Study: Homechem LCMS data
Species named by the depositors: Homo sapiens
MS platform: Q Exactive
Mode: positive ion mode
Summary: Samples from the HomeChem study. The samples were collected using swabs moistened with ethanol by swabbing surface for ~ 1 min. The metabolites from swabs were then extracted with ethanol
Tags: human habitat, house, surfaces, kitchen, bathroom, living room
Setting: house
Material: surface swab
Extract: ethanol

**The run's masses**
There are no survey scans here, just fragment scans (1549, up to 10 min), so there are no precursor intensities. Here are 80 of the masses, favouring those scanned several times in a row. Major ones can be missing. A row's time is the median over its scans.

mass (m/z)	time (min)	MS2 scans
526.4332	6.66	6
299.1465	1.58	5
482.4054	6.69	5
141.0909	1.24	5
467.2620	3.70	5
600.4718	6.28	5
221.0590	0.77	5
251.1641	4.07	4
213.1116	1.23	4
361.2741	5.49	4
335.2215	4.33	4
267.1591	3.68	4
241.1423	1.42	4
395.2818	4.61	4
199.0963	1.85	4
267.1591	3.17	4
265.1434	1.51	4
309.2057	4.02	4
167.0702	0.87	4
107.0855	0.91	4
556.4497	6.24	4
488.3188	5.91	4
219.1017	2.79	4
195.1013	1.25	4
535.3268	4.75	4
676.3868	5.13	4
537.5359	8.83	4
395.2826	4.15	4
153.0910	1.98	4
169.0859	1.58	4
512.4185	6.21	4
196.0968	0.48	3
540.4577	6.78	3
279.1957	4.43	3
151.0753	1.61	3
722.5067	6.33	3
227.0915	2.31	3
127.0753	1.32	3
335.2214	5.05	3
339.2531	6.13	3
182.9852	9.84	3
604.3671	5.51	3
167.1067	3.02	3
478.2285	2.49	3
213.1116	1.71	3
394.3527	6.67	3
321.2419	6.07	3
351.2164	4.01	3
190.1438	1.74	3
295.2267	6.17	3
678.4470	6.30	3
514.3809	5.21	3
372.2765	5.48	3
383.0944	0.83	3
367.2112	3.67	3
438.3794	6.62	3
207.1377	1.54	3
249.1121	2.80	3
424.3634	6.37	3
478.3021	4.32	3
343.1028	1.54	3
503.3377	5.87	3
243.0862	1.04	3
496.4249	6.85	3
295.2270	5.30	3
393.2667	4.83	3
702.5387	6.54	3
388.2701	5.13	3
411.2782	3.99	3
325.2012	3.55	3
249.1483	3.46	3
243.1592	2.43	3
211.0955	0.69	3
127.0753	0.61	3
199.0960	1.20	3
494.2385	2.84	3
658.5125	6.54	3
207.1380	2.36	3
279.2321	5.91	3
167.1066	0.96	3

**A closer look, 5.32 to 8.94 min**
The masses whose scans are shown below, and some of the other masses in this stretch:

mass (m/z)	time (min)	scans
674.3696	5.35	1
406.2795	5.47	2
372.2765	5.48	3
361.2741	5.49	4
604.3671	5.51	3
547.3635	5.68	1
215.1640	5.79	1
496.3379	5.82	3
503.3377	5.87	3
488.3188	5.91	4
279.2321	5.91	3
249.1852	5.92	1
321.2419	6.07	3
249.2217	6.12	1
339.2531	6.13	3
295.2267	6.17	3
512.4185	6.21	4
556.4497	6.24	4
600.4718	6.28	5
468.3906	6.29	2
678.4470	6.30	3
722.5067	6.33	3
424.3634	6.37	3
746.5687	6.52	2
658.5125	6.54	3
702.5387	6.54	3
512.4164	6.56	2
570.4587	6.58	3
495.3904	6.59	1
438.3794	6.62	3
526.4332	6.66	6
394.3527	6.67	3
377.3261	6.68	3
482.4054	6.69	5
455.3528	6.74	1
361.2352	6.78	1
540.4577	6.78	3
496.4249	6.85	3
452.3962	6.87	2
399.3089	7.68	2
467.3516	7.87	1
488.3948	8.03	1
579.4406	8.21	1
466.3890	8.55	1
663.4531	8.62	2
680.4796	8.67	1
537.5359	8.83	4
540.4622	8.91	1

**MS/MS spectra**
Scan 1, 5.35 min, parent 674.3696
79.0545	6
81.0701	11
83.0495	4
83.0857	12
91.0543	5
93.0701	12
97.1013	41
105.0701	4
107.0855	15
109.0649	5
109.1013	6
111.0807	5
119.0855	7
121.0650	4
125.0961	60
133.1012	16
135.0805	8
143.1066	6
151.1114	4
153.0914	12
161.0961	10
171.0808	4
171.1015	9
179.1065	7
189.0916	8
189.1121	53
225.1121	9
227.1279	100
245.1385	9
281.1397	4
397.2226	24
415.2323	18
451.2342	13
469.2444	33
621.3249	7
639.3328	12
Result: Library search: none. Tentative formulas, best first: C40H52NO8+ 0.39. Losses from the precursor: H2O + NH3 to 639.3328. Low-mass fragments fit 171.1015 C9H15O3+, 153.0914 C9H13O2+, 143.1066 C8H15O2+, 119.0855 C9H11+, 111.0807 C7H11O+, 109.1013 C8H13+, 107.0855 C8H11+, 97.1013 C7H13+, 93.0701 C7H9+, 83.0857 C6H11+, 81.0701 C6H9+, 79.0545 C6H7+.

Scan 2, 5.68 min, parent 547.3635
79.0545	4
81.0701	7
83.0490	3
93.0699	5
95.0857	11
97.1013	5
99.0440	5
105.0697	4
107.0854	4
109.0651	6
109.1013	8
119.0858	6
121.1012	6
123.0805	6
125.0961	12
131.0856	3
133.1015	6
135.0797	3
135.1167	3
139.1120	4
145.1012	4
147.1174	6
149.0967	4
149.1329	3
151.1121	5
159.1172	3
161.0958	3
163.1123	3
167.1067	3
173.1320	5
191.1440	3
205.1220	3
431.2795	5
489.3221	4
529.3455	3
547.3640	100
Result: Best ion formula, uncertain: C32H51O7+. (p = 0.83).
Peak formulas, by exact mass: 79.0545 = C6H7+ | 81.0701 = C6H9+ | 83.0490 = C5H7O+ | 93.0699 = C7H9+ | 95.0857 = C7H11+ | 97.1013 = C7H13+ | 99.0440 = C5H7O2+ | 105.0697 = C8H9+ | 107.0854 = C8H11+ | 109.0651 = C7H9O+ | 109.1013 = C8H13+ | 119.0858 = C9H11+ | 131.0856 = C10H11+ | 135.1167 = C10H15+ | 139.1120 = C9H15O+ | 145.1012 = C11H13+ | 147.1174 = C11H15+ | 149.0967 = C10H13O+ | 149.1329 = C11H17+ | 151.1121 = C10H15O+ | 159.1172 = C12H15+ | 161.0958 = C11H13O+ | 163.1123 = C11H15O+ | 167.1067 = C10H15O2+ | 173.1320 = C13H17+ | 191.1440 = C13H19O+ | 205.1220 = C13H17O2+ | 431.2795 = C26H39O5+ | 489.3221 = C29H45O6+ loss of C3H6O | 547.3640 = precursor

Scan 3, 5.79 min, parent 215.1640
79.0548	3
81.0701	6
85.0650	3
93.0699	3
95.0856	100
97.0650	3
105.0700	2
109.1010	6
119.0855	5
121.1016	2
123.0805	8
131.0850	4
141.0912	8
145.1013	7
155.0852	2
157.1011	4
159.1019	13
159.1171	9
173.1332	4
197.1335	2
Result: C12H23O3+; most likely C12H22O3 as [M+H]+. No structure assigned. (p = 0.96).
Candidates for C12H22O3 [M+H]+, with the chance of each: butyl 8-oxooctanoate, CCCCOC(=O)CCCCCCC=O 7% | butyl 7-oxooctanoate, CCCCOC(=O)CCCCCC(C)=O 3% | other 90%
Peak formulas, by exact mass: 81.0701 = C6H9+ | 95.0856 = C7H11+ | 109.1010 = C8H13+ | 119.0855 = C9H11+ | 141.0912 = C8H13O2+ loss of C4H10O | 145.1013 = C11H13+ | 159.1019 = C8H15O3+ loss of C4H8

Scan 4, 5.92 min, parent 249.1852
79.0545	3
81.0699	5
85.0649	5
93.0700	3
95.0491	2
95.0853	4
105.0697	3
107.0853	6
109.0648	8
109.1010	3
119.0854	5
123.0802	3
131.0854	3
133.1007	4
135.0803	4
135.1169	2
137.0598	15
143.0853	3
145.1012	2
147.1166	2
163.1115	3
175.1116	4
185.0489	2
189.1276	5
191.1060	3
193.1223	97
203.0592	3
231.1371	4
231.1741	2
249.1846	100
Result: Composition C16H25O2+; not identified further. (p = 1.00).
Peak formulas, by exact mass: 81.0699 = C6H9+ | 85.0649 = C5H9O+ | 95.0853 = C7H11+ | 107.0853 = C8H11+ | 109.0648 = C7H9O+ | 119.0854 = C9H11+ | 137.0598 = C8H9O2+ | 189.1276 = C13H17O+ loss of C3H8O | 193.1223 = C12H17O2+ loss of C4H8 | 249.1846 = precursor

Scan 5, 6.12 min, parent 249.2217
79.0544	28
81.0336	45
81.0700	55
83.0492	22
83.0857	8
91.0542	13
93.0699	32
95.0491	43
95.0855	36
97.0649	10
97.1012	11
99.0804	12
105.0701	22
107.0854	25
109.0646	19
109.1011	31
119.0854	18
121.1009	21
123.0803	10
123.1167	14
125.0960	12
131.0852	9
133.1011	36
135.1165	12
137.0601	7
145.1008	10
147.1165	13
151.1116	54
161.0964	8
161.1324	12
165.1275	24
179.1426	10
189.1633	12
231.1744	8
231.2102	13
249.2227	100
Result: Composition C17H29O+; not identified further. (p = 0.98).
Peak formulas, by exact mass: 79.0544 = C6H7+ | 81.0336 = C5H5O+ | 81.0700 = C6H9+ | 83.0492 = C5H7O+ | 83.0857 = C6H11+ | 91.0542 = C7H7+ | 93.0699 = C7H9+ | 95.0491 = C6H7O+ | 95.0855 = C7H11+ | 97.0649 = C6H9O+ | 97.1012 = C7H13+ | 99.0804 = C6H11O+ | 105.0701 = C8H9+ | 107.0854 = C8H11+ | 109.0646 = C7H9O+ | 109.1011 = C8H13+ | 119.0854 = C9H11+ | 123.1167 = C9H15+ | 131.0852 = C10H11+ | 135.1165 = C10H15+ | 147.1165 = C11H15+ | 151.1116 = C10H15O+ loss of C7H14 | 161.1324 = C12H17+ loss of C5H12O | 165.1275 = C11H17O+ loss of C6H12 | 179.1426 = C12H19O+ loss of C5H10 | 189.1633 = C14H21+ loss of C3H8O | 231.2102 = C17H27+ loss of H2O | 249.2227 = precursor

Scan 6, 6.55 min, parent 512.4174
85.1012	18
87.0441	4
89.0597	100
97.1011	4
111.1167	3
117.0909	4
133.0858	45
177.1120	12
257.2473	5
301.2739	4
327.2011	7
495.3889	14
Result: Likely Dodecylheptaglycol, CCCCCCCCCCCCOCCOCCOCCOCCOCCOCCOCCO or a close isomer (C26H54O8, [M+NH4]+). (p = 0.70).
Peak formulas, by exact mass: 85.1012 = C6H13+ | 89.0597 = C4H9O2+ | 117.0909 = C6H13O2+ | 177.1120 = C8H17O4+ | 257.2473 = C16H33O2+ | 327.2011 = C14H31O8+ | 495.3889 = C26H55O8+ loss of NH3

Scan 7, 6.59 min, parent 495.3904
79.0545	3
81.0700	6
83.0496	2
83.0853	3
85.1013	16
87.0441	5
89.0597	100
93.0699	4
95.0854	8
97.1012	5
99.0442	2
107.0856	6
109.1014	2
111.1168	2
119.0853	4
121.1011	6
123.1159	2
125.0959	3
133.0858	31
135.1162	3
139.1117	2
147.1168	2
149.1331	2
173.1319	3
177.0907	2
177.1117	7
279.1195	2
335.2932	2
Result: Appears at about the same time as scan 6, and together they fit one molecule, C26H54O8, as [M+NH4]+ there and [M+H]+ here. That would make the ion C26H55O8+.
Peak formulas, by exact mass: 81.0700 = C6H9+ | 85.1013 = C6H13+ | 87.0441 = C4H7O2+ | 89.0597 = C4H9O2+ | 93.0699 = C7H9+ | 95.0854 = C7H11+ | 97.1012 = C7H13+ | 107.0856 = C8H11+ | 177.1117 = C8H17O4+

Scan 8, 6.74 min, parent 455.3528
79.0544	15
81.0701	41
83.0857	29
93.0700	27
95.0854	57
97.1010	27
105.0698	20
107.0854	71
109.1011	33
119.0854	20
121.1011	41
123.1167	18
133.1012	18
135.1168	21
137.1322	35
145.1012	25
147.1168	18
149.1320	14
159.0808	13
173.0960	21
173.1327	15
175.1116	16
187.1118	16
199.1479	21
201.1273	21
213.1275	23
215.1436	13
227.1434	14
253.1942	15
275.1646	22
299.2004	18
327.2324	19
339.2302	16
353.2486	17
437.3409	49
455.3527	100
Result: Composition C30H47O3+; not identified further. (p = 1.00).
Peak formulas, by exact mass: 79.0544 = C6H7+ | 81.0701 = C6H9+ | 83.0857 = C6H11+ | 93.0700 = C7H9+ | 95.0854 = C7H11+ | 97.1010 = C7H13+ | 105.0698 = C8H9+ | 107.0854 = C8H11+ | 109.1011 = C8H13+ | 119.0854 = C9H11+ | 123.1167 = C9H15+ | 135.1168 = C10H15+ | 137.1322 = C10H17+ | 145.1012 = C11H13+ | 147.1168 = C11H15+ | 149.1320 = C11H17+ | 159.0808 = C11H11O+ | 173.0960 = C12H13O+ | 173.1327 = C13H17+ | 175.1116 = C12H15O+ | 187.1118 = C13H15O+ | 199.1479 = C15H19+ | 201.1273 = C14H17O+ | 213.1275 = C15H17O+ | 215.1436 = C15H19O+ | 227.1434 = C16H19O+ | 253.1942 = C19H25+ | 275.1646 = C17H23O3+ | 299.2004 = C20H27O2+ | 327.2324 = C22H31O2+ | 353.2486 = C24H33O2+ | 437.3409 = C30H45O2+ loss of H2O | 455.3527 = precursor

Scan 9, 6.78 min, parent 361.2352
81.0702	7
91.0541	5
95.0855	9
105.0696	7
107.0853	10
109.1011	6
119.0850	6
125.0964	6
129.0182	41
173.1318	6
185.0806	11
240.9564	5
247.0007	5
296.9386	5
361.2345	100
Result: C20H34NaO4+; most likely C20H34O4 as [M+Na]+. No structure assigned. (p = 0.99).
Candidates for C20H34O4 [M+Na]+, with the chance of each: aphidicolin, CC1(CO)C(O)CCC2(C)C1CCC1CC3CC12CCC3(O)CO 48% | CC1CCC2C(C)(CO)C(O)CCC2(C)C12CCC1(CCOC1)O2 10% | Kirenol, CC1(C(O)CO)C=C2CCC3C(C)(CO)CC(O)CC3(C)C2CC1 7% | CC1=CCC(C(C)C)C2C1C1CC(C)(O)C(O)CCC(C)(O)C2O1 3% | other 32%
Peak formulas, by exact mass: 81.0702 = C6H9+ | 91.0541 = C7H7+ | 95.0855 = C7H11+ | 105.0696 = C8H9+ | 107.0853 = C8H11+ | 109.1011 = C8H13+ | 119.0850 = C9H11+ | 129.0182 = C5H5O4+ | 173.1318 = C13H17+ | 185.0806 = C9H13O4+ | 361.2345 = precursor

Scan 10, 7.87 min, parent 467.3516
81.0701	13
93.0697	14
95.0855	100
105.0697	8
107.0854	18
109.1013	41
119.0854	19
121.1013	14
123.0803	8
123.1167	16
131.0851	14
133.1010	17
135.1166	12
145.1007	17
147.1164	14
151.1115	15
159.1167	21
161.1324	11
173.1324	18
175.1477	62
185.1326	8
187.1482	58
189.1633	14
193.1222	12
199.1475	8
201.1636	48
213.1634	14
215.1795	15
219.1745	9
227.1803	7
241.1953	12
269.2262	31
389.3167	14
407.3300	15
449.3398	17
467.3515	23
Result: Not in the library, but it fragments like methyl betulonate (C=C(C)C1CCC2(C(=O)OC)CCC3(C)C(CCC4C5(C)CCC(=O)C(C)(C)C5CCC43C)C12) offset by -2.0157 = -H2. Formula C31H46O3, [M+H]+. Treat the relationship as a lead only.
Peak formulas, by exact mass: 81.0701 = C6H9+ | 93.0697 = C7H9+ | 95.0855 = C7H11+ | 105.0697 = C8H9+ | 107.0854 = C8H11+ | 109.1013 = C8H13+ | 119.0854 = C9H11+ | 123.1167 = C9H15+ | 131.0851 = C10H11+ | 135.1166 = C10H15+ | 145.1007 = C11H13+ | 147.1164 = C11H15+ | 159.1167 = C12H15+ | 161.1324 = C12H17+ | 173.1324 = C13H17+ | 175.1477 = C13H19+ | 185.1326 = C14H17+ | 187.1482 = C14H19+ | 189.1633 = C14H21+ | 199.1475 = C15H19+ | 201.1636 = C15H21+ | 213.1634 = C16H21+ | 215.1795 = C16H23+ | 219.1745 = C15H23O+ | 227.1803 = C17H23+ | 241.1953 = C18H25+ | 407.3300 = C29H43O+ loss of C2H4O2 | 449.3398 = C31H45O2+ loss of H2O | 467.3515 = precursor

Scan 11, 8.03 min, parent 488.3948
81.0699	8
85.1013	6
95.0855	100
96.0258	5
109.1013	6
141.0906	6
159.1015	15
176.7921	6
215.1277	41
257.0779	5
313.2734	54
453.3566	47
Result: Composition C27H54NO6+; not identified further. (p = 0.99).
Peak formulas, by exact mass: 81.0699 = C6H9+ | 85.1013 = C6H13+ | 95.0855 = C7H11+ | 109.1013 = C8H13+ | 141.0906 = C8H13O2+ | 159.1015 = C8H15O3+ | 215.1277 = C11H19O4+ | 313.2734 = C19H37O3+ | 453.3566 = C27H49O5+ loss of H2O + NH3

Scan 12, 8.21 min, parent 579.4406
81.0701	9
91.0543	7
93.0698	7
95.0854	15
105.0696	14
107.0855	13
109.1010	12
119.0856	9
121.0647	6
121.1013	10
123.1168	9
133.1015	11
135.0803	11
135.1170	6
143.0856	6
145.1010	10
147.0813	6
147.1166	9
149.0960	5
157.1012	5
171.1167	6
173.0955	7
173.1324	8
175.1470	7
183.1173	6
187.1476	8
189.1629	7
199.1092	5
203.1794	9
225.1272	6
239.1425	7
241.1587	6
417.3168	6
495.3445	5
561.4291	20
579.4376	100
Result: Composition C38H59O4+; not identified further. (p = 0.98).
Peak formulas, by exact mass: 81.0701 = C6H9+ | 91.0543 = C7H7+ | 93.0698 = C7H9+ | 95.0854 = C7H11+ | 105.0696 = C8H9+ | 107.0855 = C8H11+ | 109.1010 = C8H13+ | 119.0856 = C9H11+ | 121.0647 = C8H9O+ | 123.1168 = C9H15+ | 135.1170 = C10H15+ | 143.0856 = C11H11+ | 145.1010 = C11H13+ | 147.0813 = C10H11O+ | 147.1166 = C11H15+ | 149.0960 = C10H13O+ | 157.1012 = C12H13+ | 171.1167 = C13H15+ | 173.0955 = C12H13O+ | 173.1324 = C13H17+ | 183.1173 = C14H15+ | 187.1476 = C14H19+ | 189.1629 = C14H21+ | 203.1794 = C15H23+ | 225.1272 = C16H17O+ | 239.1425 = C17H19O+ | 241.1587 = C17H21O+ | 561.4291 = C38H57O3+ loss of H2O | 579.4376 = precursor

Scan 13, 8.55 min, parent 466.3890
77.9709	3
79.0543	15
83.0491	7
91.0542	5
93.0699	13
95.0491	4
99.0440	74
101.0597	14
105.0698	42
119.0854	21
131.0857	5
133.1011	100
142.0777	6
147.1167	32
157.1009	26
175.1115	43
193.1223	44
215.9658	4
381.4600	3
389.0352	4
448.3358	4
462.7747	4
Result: C28H52NO4+; most likely C28H48O4 as [M+NH4]+. No structure assigned. (p = 0.93).
Peak formulas, by exact mass: 79.0543 = C6H7+ | 83.0491 = C5H7O+ | 91.0542 = C7H7+ | 93.0699 = C7H9+ | 99.0440 = C5H7O2+ | 101.0597 = C5H9O2+ | 105.0698 = C8H9+ | 119.0854 = C9H11+ | 131.0857 = C10H11+ | 147.1167 = C11H15+ | 157.1009 = C12H13+ | 175.1115 = C12H15O+ | 193.1223 = C12H17O2+

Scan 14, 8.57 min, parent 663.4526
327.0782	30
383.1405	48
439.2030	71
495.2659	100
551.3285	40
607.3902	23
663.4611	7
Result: Composition C42H64O4P+; not identified further. (p = 0.99).
Peak formulas, by exact mass: 327.0782 = C18H16O4P+ | 383.1405 = C22H24O4P+ | 439.2030 = C26H32O4P+ | 495.2659 = C30H40O4P+ | 551.3285 = C34H48O4P+ | 607.3902 = C38H56O4P+ loss of C4H8 | 663.4611 = precursor

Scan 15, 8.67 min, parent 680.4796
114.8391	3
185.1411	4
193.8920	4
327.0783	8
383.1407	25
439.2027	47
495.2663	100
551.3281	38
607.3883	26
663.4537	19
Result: [M+NH4]+ of C42H63O4P, probably Tris(2,4-di-tert-butylphenyl)phosphate, CC(C)(C)c1ccc(OP(=O)(Oc2ccc(C(C)(C)C)cc2C(C)(C)C)Oc2ccc(C(C)(C)C)cc2C(C)(C)C)c(C(C)(C)C)c1. (p = 0.84).
Candidates for C42H63O4P [M+NH4]+, with the chance of each: Tris(2,4-di-tert-butylphenyl)phosphate, CC(C)(C)c1ccc(OP(=O)(Oc2ccc(C(C)(C)C)cc2C(C)(C)C)Oc2ccc(C(C)(C)C)cc2C(C)(C)C)c(C(C)(C)C)c1 84% | other 16%
Peak formulas, by exact mass: 327.0783 = C18H16O4P+ | 383.1407 = C22H24O4P+ | 439.2027 = C26H32O4P+ | 495.2663 = C30H40O4P+ | 551.3281 = C34H48O4P+ | 663.4537 = C42H64O4P+ loss of NH3

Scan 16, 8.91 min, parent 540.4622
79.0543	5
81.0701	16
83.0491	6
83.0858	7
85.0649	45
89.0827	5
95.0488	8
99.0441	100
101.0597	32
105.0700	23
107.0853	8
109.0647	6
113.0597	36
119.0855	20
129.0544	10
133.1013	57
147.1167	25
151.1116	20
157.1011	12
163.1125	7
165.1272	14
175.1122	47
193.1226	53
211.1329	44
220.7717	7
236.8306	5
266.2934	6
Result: Best ion formula, uncertain: C32H62NO5+. (p = 0.58).
Peak formulas, by exact mass: 79.0543 = C6H7+ | 81.0701 = C6H9+ | 83.0491 = C5H7O+ | 83.0858 = C6H11+ | 85.0649 = C5H9O+ | 95.0488 = C6H7O+ | 99.0441 = C5H7O2+ | 101.0597 = C5H9O2+ | 105.0700 = C8H9+ | 107.0853 = C8H11+ | 109.0647 = C7H9O+ | 113.0597 = C6H9O2+ | 119.0855 = C9H11+ | 129.0544 = C6H9O3+ | 147.1167 = C11H15+ | 151.1116 = C10H15O+ | 157.1011 = C12H13+ | 163.1125 = C11H15O+ | 165.1272 = C11H17O+ | 175.1122 = C12H15O+ | 193.1226 = C12H17O2+ | 211.1329 = C12H19O3+

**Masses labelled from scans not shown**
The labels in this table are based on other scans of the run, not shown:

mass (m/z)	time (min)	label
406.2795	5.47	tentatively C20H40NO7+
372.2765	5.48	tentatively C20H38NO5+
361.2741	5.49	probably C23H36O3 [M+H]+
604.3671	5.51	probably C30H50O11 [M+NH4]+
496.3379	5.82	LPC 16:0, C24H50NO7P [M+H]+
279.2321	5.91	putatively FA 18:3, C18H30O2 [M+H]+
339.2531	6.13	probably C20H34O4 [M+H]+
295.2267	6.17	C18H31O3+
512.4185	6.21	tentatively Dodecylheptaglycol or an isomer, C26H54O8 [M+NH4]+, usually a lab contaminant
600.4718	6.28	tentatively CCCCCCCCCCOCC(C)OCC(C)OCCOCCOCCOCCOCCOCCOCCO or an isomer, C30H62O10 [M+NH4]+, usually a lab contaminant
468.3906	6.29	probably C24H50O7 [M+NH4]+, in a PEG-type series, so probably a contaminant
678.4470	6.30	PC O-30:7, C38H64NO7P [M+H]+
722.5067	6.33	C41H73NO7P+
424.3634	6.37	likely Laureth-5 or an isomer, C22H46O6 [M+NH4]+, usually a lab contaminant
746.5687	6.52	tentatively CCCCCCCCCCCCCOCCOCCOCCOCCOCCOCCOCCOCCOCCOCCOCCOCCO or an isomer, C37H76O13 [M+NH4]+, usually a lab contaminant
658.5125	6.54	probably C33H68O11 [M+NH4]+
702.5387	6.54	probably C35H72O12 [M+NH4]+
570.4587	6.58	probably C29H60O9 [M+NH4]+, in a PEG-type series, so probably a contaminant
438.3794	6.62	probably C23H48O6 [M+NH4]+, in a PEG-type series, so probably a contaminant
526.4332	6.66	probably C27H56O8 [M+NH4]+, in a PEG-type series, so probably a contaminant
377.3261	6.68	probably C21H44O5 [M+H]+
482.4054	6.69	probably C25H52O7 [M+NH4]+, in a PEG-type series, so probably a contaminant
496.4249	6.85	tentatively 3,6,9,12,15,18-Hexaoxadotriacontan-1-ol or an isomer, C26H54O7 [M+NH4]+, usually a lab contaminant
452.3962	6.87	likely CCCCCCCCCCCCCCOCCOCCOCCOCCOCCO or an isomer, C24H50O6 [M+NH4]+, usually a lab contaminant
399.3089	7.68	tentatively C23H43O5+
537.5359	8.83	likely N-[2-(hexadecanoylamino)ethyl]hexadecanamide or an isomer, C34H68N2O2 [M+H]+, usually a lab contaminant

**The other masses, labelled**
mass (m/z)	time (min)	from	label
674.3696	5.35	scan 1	unknown
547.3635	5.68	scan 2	tentatively C32H51O7+
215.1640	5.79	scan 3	probably C12H22O3 [M+H]+
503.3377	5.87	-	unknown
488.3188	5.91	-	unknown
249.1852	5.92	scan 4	C16H25O2+
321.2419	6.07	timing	probably [M+H-H2O]+ of the molecule that gives 339.2531 (C20H34O4)
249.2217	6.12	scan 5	C17H29O+
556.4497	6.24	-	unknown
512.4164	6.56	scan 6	likely Dodecylheptaglycol or an isomer, C26H54O8 [M+NH4]+, usually a lab contaminant
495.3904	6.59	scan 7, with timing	probably [M+H]+ of the molecule that gives 512.4164 (likely Dodecylheptaglycol or an isomer), usually a lab contaminant
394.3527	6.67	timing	probably [M+NH4]+ of the molecule that gives 377.3261 (C21H44O5)
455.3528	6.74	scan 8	C30H47O3+
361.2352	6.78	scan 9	probably C20H34O4 [M+Na]+
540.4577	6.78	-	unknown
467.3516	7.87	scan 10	probably C31H46O3 [M+H]+
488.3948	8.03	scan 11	C27H54NO6+
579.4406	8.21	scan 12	C38H59O4+
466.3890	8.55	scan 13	probably C28H48O4 [M+NH4]+
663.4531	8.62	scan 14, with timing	probably [M+H]+ of the molecule that gives 680.4796 (likely Tris(2,4-di-tert-butylphenyl)phosphate), usually a lab contaminant
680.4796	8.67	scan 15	likely Tris(2,4-di-tert-butylphenyl)phosphate, C42H63O4P [M+NH4]+, usually a lab contaminant
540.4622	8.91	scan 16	tentatively C32H62NO5+

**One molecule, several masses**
- At 6.13 min, 2 masses probably come from one molecule, C20H34O4: 339.2531 [M+H]+ and 321.2419 [M+H-H2O]+.
- At 6.56 min, 2 masses probably come from one molecule, likely Dodecylheptaglycol or an isomer (C26H54O8), usually a lab contaminant: 512.4164 [M+NH4]+ and 495.3904 [M+H]+.
- At 6.68 min, 2 masses probably come from one molecule, C21H44O5: 377.3261 [M+H]+ and 394.3527 [M+NH4]+.
- At 8.67 min, 2 masses probably come from one molecule, likely Tris(2,4-di-tert-butylphenyl)phosphate (C42H63O4P), usually a lab contaminant: 680.4796 [M+NH4]+ and 663.4531 [M+H]+.